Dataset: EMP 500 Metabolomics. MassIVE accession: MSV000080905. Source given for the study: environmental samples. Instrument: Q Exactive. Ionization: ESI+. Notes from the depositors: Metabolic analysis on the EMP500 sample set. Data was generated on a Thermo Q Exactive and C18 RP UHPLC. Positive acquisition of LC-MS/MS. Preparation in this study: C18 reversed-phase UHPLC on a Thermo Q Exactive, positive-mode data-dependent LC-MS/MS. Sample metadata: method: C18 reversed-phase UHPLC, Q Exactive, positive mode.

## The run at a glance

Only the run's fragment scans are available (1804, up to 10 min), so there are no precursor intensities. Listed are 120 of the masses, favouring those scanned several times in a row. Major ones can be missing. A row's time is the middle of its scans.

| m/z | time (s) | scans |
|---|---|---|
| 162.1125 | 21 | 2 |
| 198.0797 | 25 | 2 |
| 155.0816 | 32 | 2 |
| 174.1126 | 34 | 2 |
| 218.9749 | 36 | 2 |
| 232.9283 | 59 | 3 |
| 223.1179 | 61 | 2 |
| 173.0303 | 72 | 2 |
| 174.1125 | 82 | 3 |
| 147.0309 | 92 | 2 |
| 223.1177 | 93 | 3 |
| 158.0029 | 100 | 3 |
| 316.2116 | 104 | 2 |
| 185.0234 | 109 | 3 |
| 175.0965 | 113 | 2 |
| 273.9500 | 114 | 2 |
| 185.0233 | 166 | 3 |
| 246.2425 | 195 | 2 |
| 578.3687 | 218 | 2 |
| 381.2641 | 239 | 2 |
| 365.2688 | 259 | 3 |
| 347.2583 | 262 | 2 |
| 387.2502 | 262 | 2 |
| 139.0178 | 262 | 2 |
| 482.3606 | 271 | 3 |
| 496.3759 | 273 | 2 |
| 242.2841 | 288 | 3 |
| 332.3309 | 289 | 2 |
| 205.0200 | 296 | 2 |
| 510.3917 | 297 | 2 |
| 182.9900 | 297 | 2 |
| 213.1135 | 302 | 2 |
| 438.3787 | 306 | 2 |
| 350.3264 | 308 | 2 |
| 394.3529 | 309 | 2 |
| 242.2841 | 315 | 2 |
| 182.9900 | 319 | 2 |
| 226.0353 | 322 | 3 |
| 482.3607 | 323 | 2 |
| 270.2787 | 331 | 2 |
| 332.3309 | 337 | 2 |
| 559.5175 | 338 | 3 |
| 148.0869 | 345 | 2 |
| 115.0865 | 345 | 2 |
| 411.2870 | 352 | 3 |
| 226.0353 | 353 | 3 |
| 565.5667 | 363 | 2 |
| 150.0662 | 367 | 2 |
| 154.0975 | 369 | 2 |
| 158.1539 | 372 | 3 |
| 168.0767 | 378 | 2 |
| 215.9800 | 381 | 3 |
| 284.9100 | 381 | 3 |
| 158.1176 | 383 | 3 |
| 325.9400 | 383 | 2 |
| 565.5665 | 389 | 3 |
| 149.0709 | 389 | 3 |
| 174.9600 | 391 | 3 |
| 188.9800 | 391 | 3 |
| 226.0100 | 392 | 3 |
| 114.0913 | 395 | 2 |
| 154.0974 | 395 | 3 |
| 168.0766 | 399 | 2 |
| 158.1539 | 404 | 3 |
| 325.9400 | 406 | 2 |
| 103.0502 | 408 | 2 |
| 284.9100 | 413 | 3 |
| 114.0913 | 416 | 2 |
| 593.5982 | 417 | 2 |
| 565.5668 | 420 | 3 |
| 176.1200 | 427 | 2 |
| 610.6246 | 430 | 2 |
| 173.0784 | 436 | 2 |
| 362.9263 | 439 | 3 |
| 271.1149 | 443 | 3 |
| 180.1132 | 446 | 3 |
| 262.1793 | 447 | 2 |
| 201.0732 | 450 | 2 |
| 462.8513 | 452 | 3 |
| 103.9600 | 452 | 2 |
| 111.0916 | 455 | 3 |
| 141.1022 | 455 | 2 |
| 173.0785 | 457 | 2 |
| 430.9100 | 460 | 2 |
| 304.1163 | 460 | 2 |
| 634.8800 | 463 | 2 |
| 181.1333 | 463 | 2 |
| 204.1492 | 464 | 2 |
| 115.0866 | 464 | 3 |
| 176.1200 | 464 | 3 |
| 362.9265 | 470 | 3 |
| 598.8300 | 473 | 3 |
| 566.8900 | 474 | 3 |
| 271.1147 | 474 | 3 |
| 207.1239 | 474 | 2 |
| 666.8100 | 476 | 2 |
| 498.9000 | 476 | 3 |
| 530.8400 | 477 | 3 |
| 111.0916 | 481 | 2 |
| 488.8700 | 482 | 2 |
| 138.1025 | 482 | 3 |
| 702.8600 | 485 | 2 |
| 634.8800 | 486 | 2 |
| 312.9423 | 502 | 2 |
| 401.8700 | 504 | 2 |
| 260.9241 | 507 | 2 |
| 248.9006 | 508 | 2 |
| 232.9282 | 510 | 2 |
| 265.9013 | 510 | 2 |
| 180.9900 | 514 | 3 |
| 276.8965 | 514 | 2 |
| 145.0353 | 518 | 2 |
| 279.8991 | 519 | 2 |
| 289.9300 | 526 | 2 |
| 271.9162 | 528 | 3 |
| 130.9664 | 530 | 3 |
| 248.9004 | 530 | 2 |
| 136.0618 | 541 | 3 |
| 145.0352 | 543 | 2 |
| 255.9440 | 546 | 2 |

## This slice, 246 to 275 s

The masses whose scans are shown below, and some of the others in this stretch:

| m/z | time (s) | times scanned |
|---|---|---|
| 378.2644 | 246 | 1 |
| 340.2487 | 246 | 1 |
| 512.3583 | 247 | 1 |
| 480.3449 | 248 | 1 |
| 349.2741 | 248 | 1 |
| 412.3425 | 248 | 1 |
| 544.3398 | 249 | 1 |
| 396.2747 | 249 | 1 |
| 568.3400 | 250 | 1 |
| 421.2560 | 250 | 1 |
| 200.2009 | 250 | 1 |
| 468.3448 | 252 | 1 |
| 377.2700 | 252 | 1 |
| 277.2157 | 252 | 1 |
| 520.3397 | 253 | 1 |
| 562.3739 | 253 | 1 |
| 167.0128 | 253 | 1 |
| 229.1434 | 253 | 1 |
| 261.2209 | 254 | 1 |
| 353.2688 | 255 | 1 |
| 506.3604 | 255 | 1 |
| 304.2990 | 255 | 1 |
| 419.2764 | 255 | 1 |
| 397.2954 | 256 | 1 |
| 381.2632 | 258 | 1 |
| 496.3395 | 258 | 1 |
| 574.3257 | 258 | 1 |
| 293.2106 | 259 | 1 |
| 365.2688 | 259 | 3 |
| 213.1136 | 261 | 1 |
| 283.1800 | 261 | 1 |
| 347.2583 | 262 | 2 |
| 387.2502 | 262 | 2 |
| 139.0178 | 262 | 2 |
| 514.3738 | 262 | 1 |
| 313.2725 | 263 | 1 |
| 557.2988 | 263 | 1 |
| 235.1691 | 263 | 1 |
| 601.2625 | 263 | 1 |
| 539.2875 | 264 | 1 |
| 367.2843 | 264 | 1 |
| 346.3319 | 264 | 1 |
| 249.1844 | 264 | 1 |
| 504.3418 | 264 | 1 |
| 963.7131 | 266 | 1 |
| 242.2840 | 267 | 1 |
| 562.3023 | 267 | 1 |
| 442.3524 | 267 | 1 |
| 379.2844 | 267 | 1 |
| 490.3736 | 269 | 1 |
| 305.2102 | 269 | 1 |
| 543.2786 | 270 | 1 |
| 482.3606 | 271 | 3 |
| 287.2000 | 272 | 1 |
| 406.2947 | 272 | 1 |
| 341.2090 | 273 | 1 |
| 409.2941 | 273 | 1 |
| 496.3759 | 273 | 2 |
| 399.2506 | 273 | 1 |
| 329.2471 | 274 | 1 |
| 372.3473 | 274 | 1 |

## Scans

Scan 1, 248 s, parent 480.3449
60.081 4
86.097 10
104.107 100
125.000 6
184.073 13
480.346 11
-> Composition C24H51NO6P+; not identified further. Likely class: Glycerophospholipids.
Peak assignments: 86.097: C5H12N+ | 104.107: C5H14NO+ | 125.000: C2H6O4P+ | 184.073: C5H15NO4P+ | 480.346: C24H51NO6P+ (precursor)

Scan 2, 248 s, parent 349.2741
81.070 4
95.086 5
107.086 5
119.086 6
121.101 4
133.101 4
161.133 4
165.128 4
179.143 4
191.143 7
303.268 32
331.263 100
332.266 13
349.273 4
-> Composition C22H37O3+; not identified further.
Peak assignments: 95.086: C7H11+ | 107.086: C8H11+ | 119.086: C9H11+ | 121.101: C9H13+ | 133.101: C10H13+ | 191.143: C13H19O+ | 303.268: C21H35O+ (CH2O2 lost) | 331.263: C22H35O2+ (H2O lost) | 349.273: C22H37O3+ (precursor)

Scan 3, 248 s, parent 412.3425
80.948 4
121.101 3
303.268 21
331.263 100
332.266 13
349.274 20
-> Likely formula C24H42O4 ([M+NH4]+, ion C24H46NO4+).
Peak assignments: 303.268: C21H35O+ | 331.263: C22H35O2+ | 349.274: C22H37O3+

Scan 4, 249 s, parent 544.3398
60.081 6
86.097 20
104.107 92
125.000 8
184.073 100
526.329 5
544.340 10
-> Fragments are those of a lysophosphatidylcholine. Mass fits LPC 20:4, C28H50NO7P, as [M+H]+. Double-bond position and branching are not determined.
Peak assignments: 60.081: C3H10N+ | 86.097: C5H12N+ | 104.107: C5H14NO+ | 125.000: C2H6O4P+ | 184.073: C5H15NO4P+ | 526.329: C28H49NO6P+ (H2O lost) | 544.340: C28H51NO7P+ (precursor)

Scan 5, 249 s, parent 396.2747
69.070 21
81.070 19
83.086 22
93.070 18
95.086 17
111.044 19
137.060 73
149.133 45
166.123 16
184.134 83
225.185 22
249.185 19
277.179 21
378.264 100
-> Likely formula C22H37NO5 ([M+H]+, ion C22H38NO5+).
Peak assignments: 69.070: C5H9+ | 81.070: C6H9+ | 83.086: C6H11+ | 93.070: C7H9+ | 95.086: C7H11+ | 111.044: C6H7O2+ | 137.060: C8H9O2+ | 149.133: C11H17+ | 166.123: C10H16NO+ | 184.134: C10H18NO2+ | 225.185: C14H25O2+ | 249.185: C16H25O2+ | 277.179: C17H25O3+ | 378.264: C22H36NO4+ (H2O lost)

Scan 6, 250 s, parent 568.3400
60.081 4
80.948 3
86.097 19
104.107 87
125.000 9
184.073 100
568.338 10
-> Level 3: LPC 22:6 | C30H50NO7P | [M+H]+.
Peak assignments: 60.081: C3H10N+ | 86.097: C5H12N+ | 104.107: C5H14NO+ | 125.000: C2H6O4P+ | 184.073: C5H15NO4P+ | 568.338: C30H51NO7P+ (precursor)

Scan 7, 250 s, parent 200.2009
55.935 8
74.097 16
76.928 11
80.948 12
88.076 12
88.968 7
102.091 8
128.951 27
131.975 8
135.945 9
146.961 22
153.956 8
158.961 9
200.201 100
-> Likely formula C12H25NO ([M+H]+, ion C12H26NO+).

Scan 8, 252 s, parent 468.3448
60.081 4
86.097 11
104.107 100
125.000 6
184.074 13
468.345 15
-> Likely the lipid LPC O-15:0 (C23H50NO6P, [M+H]+).
Peak assignments: 86.097: C5H12N+ | 104.107: C5H14NO+ | 125.000: C2H6O4P+ | 184.074: C5H15NO4P+ | 468.345: C23H51NO6P+ (precursor)

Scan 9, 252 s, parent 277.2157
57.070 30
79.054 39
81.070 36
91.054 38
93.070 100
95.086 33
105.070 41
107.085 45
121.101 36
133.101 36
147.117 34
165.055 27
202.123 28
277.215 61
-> Composition C18H29O2+; not identified further. May be an in-source fragment.
Peak assignments: 57.070: C4H9+ | 79.054: C6H7+ | 81.070: C6H9+ | 91.054: C7H7+ | 93.070: C7H9+ | 95.086: C7H11+ | 105.070: C8H9+ | 107.085: C8H11+ | 121.101: C9H13+ | 133.101: C10H13+ | 147.117: C11H15+ | 277.215: C18H29O2+ (precursor)

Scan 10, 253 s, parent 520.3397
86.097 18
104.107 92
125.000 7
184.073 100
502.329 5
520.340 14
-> Lipid: LPC 18:2 (C26H50NO7P, [M+H]+).
Peak assignments: 86.097: C5H12N+ | 104.107: C5H14NO+ | 125.000: C2H6O4P+ | 184.073: C5H15NO4P+ | 502.329: C26H49NO6P+ (H2O lost) | 520.340: C26H51NO7P+ (precursor)

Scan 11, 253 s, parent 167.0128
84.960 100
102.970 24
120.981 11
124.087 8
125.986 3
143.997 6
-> Likely calcium adduct ion: CaC5H7N2O2+.

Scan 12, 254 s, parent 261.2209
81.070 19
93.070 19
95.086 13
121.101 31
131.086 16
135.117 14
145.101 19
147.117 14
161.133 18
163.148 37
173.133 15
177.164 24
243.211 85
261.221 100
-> Composition C18H29O+; not identified further.
Peak assignments: 81.070: C6H9+ | 93.070: C7H9+ | 95.086: C7H11+ | 121.101: C9H13+ | 131.086: C10H11+ | 135.117: C10H15+ | 145.101: C11H13+ | 147.117: C11H15+ | 161.133: C12H17+ | 163.148: C12H19+ (C6H10O lost) | 173.133: C13H17+ (C5H12O lost) | 177.164: C13H21+ (C5H8O lost) | 243.211: C18H27+ (H2O lost) | 261.221: C18H29O+ (precursor)

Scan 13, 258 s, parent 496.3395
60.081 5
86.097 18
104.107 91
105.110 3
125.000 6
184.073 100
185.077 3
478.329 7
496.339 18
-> LPC 16:0, C24H50NO7P, [M+H]+; lysophosphatidylcholine by its class-specific fragments.
Peak assignments: 60.081: C3H10N+ | 86.097: C5H12N+ | 104.107: C5H14NO+ | 125.000: C2H6O4P+ | 184.073: C5H15NO4P+ | 478.329: C24H49NO6P+ (H2O lost) | 496.339: C24H51NO7P+ (precursor)

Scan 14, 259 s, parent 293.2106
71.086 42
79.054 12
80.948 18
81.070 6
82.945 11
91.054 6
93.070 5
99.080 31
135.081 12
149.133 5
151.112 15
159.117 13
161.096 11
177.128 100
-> Composition C18H29O3+; not identified further.
Peak assignments: 71.086: C5H11+ | 79.054: C6H7+ | 81.070: C6H9+ | 91.054: C7H7+ | 93.070: C7H9+ | 99.080: C6H11O+ | 135.081: C9H11O+ | 149.133: C11H17+ | 151.112: C10H15O+ | 159.117: C12H15+ | 161.096: C11H13O+ | 177.128: C12H17O+

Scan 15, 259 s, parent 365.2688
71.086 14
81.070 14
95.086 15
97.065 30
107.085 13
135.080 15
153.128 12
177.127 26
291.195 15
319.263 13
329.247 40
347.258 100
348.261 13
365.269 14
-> Likely formula C22H36O4 ([M+H]+, ion C22H37O4+).
Peak assignments: 71.086: C5H11+ | 81.070: C6H9+ | 95.086: C7H11+ | 97.065: C6H9O+ | 107.085: C8H11+ | 135.080: C9H11O+ | 153.128: C10H17O+ | 177.127: C12H17O+ | 291.195: C18H27O3+ (C4H10O lost) | 319.263: C21H35O2+ (CH2O2 lost) | 329.247: C22H33O2+ (2 H2O lost) | 347.258: C22H35O3+ (H2O lost) | 365.269: C22H37O4+ (precursor)

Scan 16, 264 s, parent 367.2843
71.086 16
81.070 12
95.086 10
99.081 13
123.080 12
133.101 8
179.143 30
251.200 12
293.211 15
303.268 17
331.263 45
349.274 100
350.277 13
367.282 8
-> Likely formula C22H38O4 ([M+H]+, ion C22H39O4+).
Peak assignments: 71.086: C5H11+ | 81.070: C6H9+ | 95.086: C7H11+ | 99.081: C6H11O+ | 123.080: C8H11O+ | 133.101: C10H13+ | 179.143: C12H19O+ | 251.200: C16H27O2+ | 293.211: C18H29O3+ (C4H10O lost) | 303.268: C21H35O+ (CH2O2 + H2O lost) | 331.263: C22H35O2+ (2 H2O lost) | 349.274: C22H37O3+ (H2O lost) | 367.282: C22H39O4+ (precursor)

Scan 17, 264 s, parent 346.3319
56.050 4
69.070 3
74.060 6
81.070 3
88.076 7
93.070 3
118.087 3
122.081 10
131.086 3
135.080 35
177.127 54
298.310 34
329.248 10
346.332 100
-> Best ion formula, uncertain: C20H44NO3+.

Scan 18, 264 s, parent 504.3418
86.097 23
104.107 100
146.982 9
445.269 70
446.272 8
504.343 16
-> Composition C24H52NNaO6P+; not identified further. Likely class: Glycerophospholipids.
Peak assignments: 86.097: C5H12N+ | 104.107: C5H14NO+ | 146.982: C2H5NaO4P+ | 445.269: C21H43NaO6P+ (C3H9N lost) | 504.343: C24H52NNaO6P+ (precursor)

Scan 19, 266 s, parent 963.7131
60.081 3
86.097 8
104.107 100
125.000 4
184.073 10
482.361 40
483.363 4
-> Best ion formula, uncertain: C48H105N2O12P2+. Likely class: Glycerophospholipids.
Peak assignments: 86.097: C5H12N+ | 104.107: C5H14NO+ | 184.073: C5H15NO4P+

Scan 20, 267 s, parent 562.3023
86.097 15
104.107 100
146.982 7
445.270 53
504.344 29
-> Small ions: 104.107 C5H14NO+, 86.097 C5H12N+. No confident formula. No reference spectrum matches.

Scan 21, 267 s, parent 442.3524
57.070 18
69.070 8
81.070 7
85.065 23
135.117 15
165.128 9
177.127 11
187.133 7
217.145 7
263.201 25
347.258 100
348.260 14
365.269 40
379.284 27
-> Likely formula C25H44O5 ([M+NH4]+, ion C25H48NO5+).
Peak assignments: 57.070: C4H9+ | 69.070: C5H9+ | 81.070: C6H9+ | 85.065: C5H9O+ | 135.117: C10H15+ | 165.128: C11H17O+ | 177.127: C12H17O+ | 187.133: C10H19O3+ | 217.145: C11H21O4+ | 347.258: C22H35O3+ | 365.269: C22H37O4+ | 379.284: C23H39O4+

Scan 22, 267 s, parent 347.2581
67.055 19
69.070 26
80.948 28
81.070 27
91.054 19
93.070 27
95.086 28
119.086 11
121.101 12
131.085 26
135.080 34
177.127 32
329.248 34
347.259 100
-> Comes out with scan 15, and the two masses fit one molecule, C22H36O4, as [M+H]+ there and [M+H-H2O]+ here. That would make the ion C22H35O3+.
Peak assignments: 67.055: C5H7+ | 69.070: C5H9+ | 81.070: C6H9+ | 91.054: C7H7+ | 93.070: C7H9+ | 95.086: C7H11+ | 119.086: C9H11+ | 121.101: C9H13+ | 131.085: C10H11+ | 135.080: C9H11O+ | 177.127: C12H17O+ | 329.248: C22H33O2+ (H2O lost) | 347.259: C22H35O3+ (precursor)

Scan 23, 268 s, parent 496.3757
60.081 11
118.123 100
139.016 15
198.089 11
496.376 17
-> Composition C25H55NO6P+; not identified further. Likely class: Glycerophospholipids.
Peak assignments: 60.081: C3H10N+ | 118.123: C6H16NO+ | 139.016: C3H8O4P+ | 198.089: C6H17NO4P+ | 496.376: C25H55NO6P+ (precursor)

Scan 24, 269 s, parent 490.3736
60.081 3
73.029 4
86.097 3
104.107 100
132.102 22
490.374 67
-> Likely LDGCC 16:0, CCCCCCCCCCCCCCCC(=O)OCC(O)COC(OCC[N+](C)(C)C)C(=O)[O-] or a close isomer (C26H51NO7, [M+H]+).
Peak assignments: 73.029: C3H5O2+ | 104.107: C5H14NO+ | 132.102: C6H14NO2+ | 490.374: C26H52NO7+ (precursor)

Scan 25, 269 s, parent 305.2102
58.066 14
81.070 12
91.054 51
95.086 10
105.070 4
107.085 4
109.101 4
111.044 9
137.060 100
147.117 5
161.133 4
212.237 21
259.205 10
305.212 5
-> Composition C19H29O3+; not identified further.
Peak assignments: 81.070: C6H9+ | 91.054: C7H7+ | 95.086: C7H11+ | 105.070: C8H9+ | 107.085: C8H11+ | 109.101: C8H13+ | 111.044: C6H7O2+ | 137.060: C8H9O2+ | 147.117: C11H15+ | 161.133: C12H17+ | 259.205: C18H27O+ (CH2O2 lost) | 305.212: C19H29O3+ (precursor)

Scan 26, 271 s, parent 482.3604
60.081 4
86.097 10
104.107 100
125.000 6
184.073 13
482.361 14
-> [M+H]+ of LPC O-16:0, C24H52NO6P; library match, given at the level the spectrum supports. Belongs to ether lysophosphatidylcholine.
Peak assignments: 60.081: C3H10N+ | 86.097: C5H12N+ | 104.107: C5H14NO+ | 125.000: C2H6O4P+ | 184.073: C5H15NO4P+ | 482.361: C24H53NO6P+ (precursor)

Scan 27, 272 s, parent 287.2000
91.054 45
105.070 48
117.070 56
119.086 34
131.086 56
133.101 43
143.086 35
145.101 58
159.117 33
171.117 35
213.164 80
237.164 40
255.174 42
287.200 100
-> Composition C19H27O2+; not identified further.
Peak assignments: 91.054: C7H7+ | 105.070: C8H9+ | 117.070: C9H9+ | 119.086: C9H11+ | 131.086: C10H11+ | 133.101: C10H13+ | 143.086: C11H11+ | 145.101: C11H13+ | 159.117: C12H15+ | 171.117: C13H15+ | 213.164: C16H21+ (C3H6O2 lost) | 237.164: C18H21+ | 255.174: C18H23O+ (CH4O lost) | 287.200: C19H27O2+ (precursor)

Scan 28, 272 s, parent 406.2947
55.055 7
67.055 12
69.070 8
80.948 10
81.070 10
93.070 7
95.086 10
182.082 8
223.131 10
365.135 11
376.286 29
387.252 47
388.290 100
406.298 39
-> Best ion formula, uncertain: C24H40NO4+.

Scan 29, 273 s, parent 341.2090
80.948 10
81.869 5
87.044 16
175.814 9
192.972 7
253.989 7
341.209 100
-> Best ion formula, uncertain: C20H30NaO3+. A better scan would help confirm this.

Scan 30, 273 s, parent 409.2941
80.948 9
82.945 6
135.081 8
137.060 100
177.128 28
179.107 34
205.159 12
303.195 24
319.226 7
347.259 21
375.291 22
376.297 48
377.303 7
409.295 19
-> Likely formula C24H40O5 ([M+H]+, ion C24H41O5+).
Peak assignments: 135.081: C9H11O+ | 137.060: C8H9O2+ | 177.128: C12H17O+ | 179.107: C11H15O2+ | 205.159: C14H21O+ | 319.226: C20H31O3+ (C4H10O2 lost) | 347.259: C22H35O3+ (C2H6O2 lost) | 409.295: C24H41O5+ (precursor)

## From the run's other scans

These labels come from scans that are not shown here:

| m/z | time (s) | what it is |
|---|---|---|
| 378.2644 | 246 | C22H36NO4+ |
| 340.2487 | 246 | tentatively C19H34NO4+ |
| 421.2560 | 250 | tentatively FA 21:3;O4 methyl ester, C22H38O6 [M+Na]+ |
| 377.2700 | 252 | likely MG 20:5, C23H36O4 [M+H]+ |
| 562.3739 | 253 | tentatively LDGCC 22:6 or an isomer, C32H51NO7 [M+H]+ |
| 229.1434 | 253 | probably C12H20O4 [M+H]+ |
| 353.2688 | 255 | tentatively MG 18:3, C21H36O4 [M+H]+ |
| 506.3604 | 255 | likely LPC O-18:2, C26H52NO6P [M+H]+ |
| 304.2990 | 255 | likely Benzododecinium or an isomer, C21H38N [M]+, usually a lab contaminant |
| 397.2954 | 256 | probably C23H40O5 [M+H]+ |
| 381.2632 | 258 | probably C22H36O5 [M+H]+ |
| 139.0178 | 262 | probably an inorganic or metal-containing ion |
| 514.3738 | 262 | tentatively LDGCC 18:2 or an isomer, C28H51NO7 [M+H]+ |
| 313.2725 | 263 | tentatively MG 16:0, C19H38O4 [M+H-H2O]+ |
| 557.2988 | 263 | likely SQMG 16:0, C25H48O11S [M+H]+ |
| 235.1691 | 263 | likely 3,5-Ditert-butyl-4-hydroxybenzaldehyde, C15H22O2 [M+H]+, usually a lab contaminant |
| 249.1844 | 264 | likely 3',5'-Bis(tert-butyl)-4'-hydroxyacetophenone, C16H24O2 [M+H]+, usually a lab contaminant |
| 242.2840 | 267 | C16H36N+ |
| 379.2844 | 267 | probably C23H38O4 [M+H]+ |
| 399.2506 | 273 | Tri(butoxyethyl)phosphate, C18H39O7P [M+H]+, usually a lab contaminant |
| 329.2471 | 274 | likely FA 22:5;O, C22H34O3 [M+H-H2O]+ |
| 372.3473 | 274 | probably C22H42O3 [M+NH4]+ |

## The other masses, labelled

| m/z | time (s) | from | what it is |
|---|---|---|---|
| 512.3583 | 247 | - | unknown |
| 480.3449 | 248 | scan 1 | C24H51NO6P+ |
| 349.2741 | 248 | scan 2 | C22H37O3+ |
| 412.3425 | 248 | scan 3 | probably C24H42O4 [M+NH4]+ |
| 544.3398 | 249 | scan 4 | LPC 20:4, C28H50NO7P [M+H]+ |
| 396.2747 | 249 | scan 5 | probably C22H37NO5 [M+H]+ |
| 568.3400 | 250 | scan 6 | LPC 22:6, C30H50NO7P [M+H]+ |
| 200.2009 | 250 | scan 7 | probably C12H25NO [M+H]+ |
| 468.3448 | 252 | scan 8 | likely LPC O-15:0, C23H50NO6P [M+H]+ |
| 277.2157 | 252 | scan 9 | C18H29O2+ |
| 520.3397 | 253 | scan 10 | LPC 18:2, C26H50NO7P [M+H]+ |
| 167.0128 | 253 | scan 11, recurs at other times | probably a calcium adduct ion (perhaps background, or a peak's tail) |
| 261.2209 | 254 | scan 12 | C18H29O+ |
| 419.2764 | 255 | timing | probably [M+Na]+ of the molecule that gives 397.2954 (C23H40O5) |
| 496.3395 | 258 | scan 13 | LPC 16:0, C24H50NO7P [M+H]+ |
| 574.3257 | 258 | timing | probably [M+NH4]+ of the molecule that gives 557.2988 (likely SQMG 16:0) |
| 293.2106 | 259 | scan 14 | C18H29O3+ |
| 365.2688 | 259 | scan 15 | probably C22H36O4 [M+H]+ |
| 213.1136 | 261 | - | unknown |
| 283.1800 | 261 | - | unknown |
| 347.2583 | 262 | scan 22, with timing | probably [M+H-H2O]+ of the molecule that gives 365.2688 (C22H36O4) |
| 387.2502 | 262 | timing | probably [M+Na]+ of the molecule that gives 365.2688 (C22H36O4) |
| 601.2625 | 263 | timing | probably [M+2Na-H]+ of the molecule that gives 557.2988 (likely SQMG 16:0) |
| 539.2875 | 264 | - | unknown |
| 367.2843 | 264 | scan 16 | probably C22H38O4 [M+H]+ |
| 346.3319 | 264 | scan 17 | tentatively C20H44NO3+ |
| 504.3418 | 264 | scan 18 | C24H52NNaO6P+ |
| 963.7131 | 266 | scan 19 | tentatively C48H105N2O12P2+ |
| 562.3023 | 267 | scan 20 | unknown |
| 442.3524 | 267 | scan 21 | probably C25H44O5 [M+NH4]+ |
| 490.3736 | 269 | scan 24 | likely LDGCC 16:0 or an isomer, C26H51NO7 [M+H]+ |
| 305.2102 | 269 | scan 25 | C19H29O3+ |
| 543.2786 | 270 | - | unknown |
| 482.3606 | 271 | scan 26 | putatively LPC O-16:0, C24H52NO6P [M+H]+ |
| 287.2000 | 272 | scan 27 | C19H27O2+ |
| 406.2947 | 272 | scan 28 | tentatively C24H40NO4+ |
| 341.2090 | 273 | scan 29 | tentatively C20H30NaO3+ |
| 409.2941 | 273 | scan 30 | probably C24H40O5 [M+H]+ |
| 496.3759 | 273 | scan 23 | C25H55NO6P+ |

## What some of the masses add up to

- At 256 s, 2 masses probably come from one molecule, C23H40O5: 397.2954 [M+H]+ and 419.2764 [M+Na]+.
- At 259 s, 3 masses probably come from one molecule, C22H36O4: 365.2688 [M+H]+, 387.2502 [M+Na]+ and 347.2583 [M+H-H2O]+.
- At 263 s, 3 masses probably come from one molecule, likely SQMG 16:0 (C25H48O11S): 557.2988 [M+H]+, 574.3257 [M+NH4]+ and 601.2625 [M+2Na-H]+.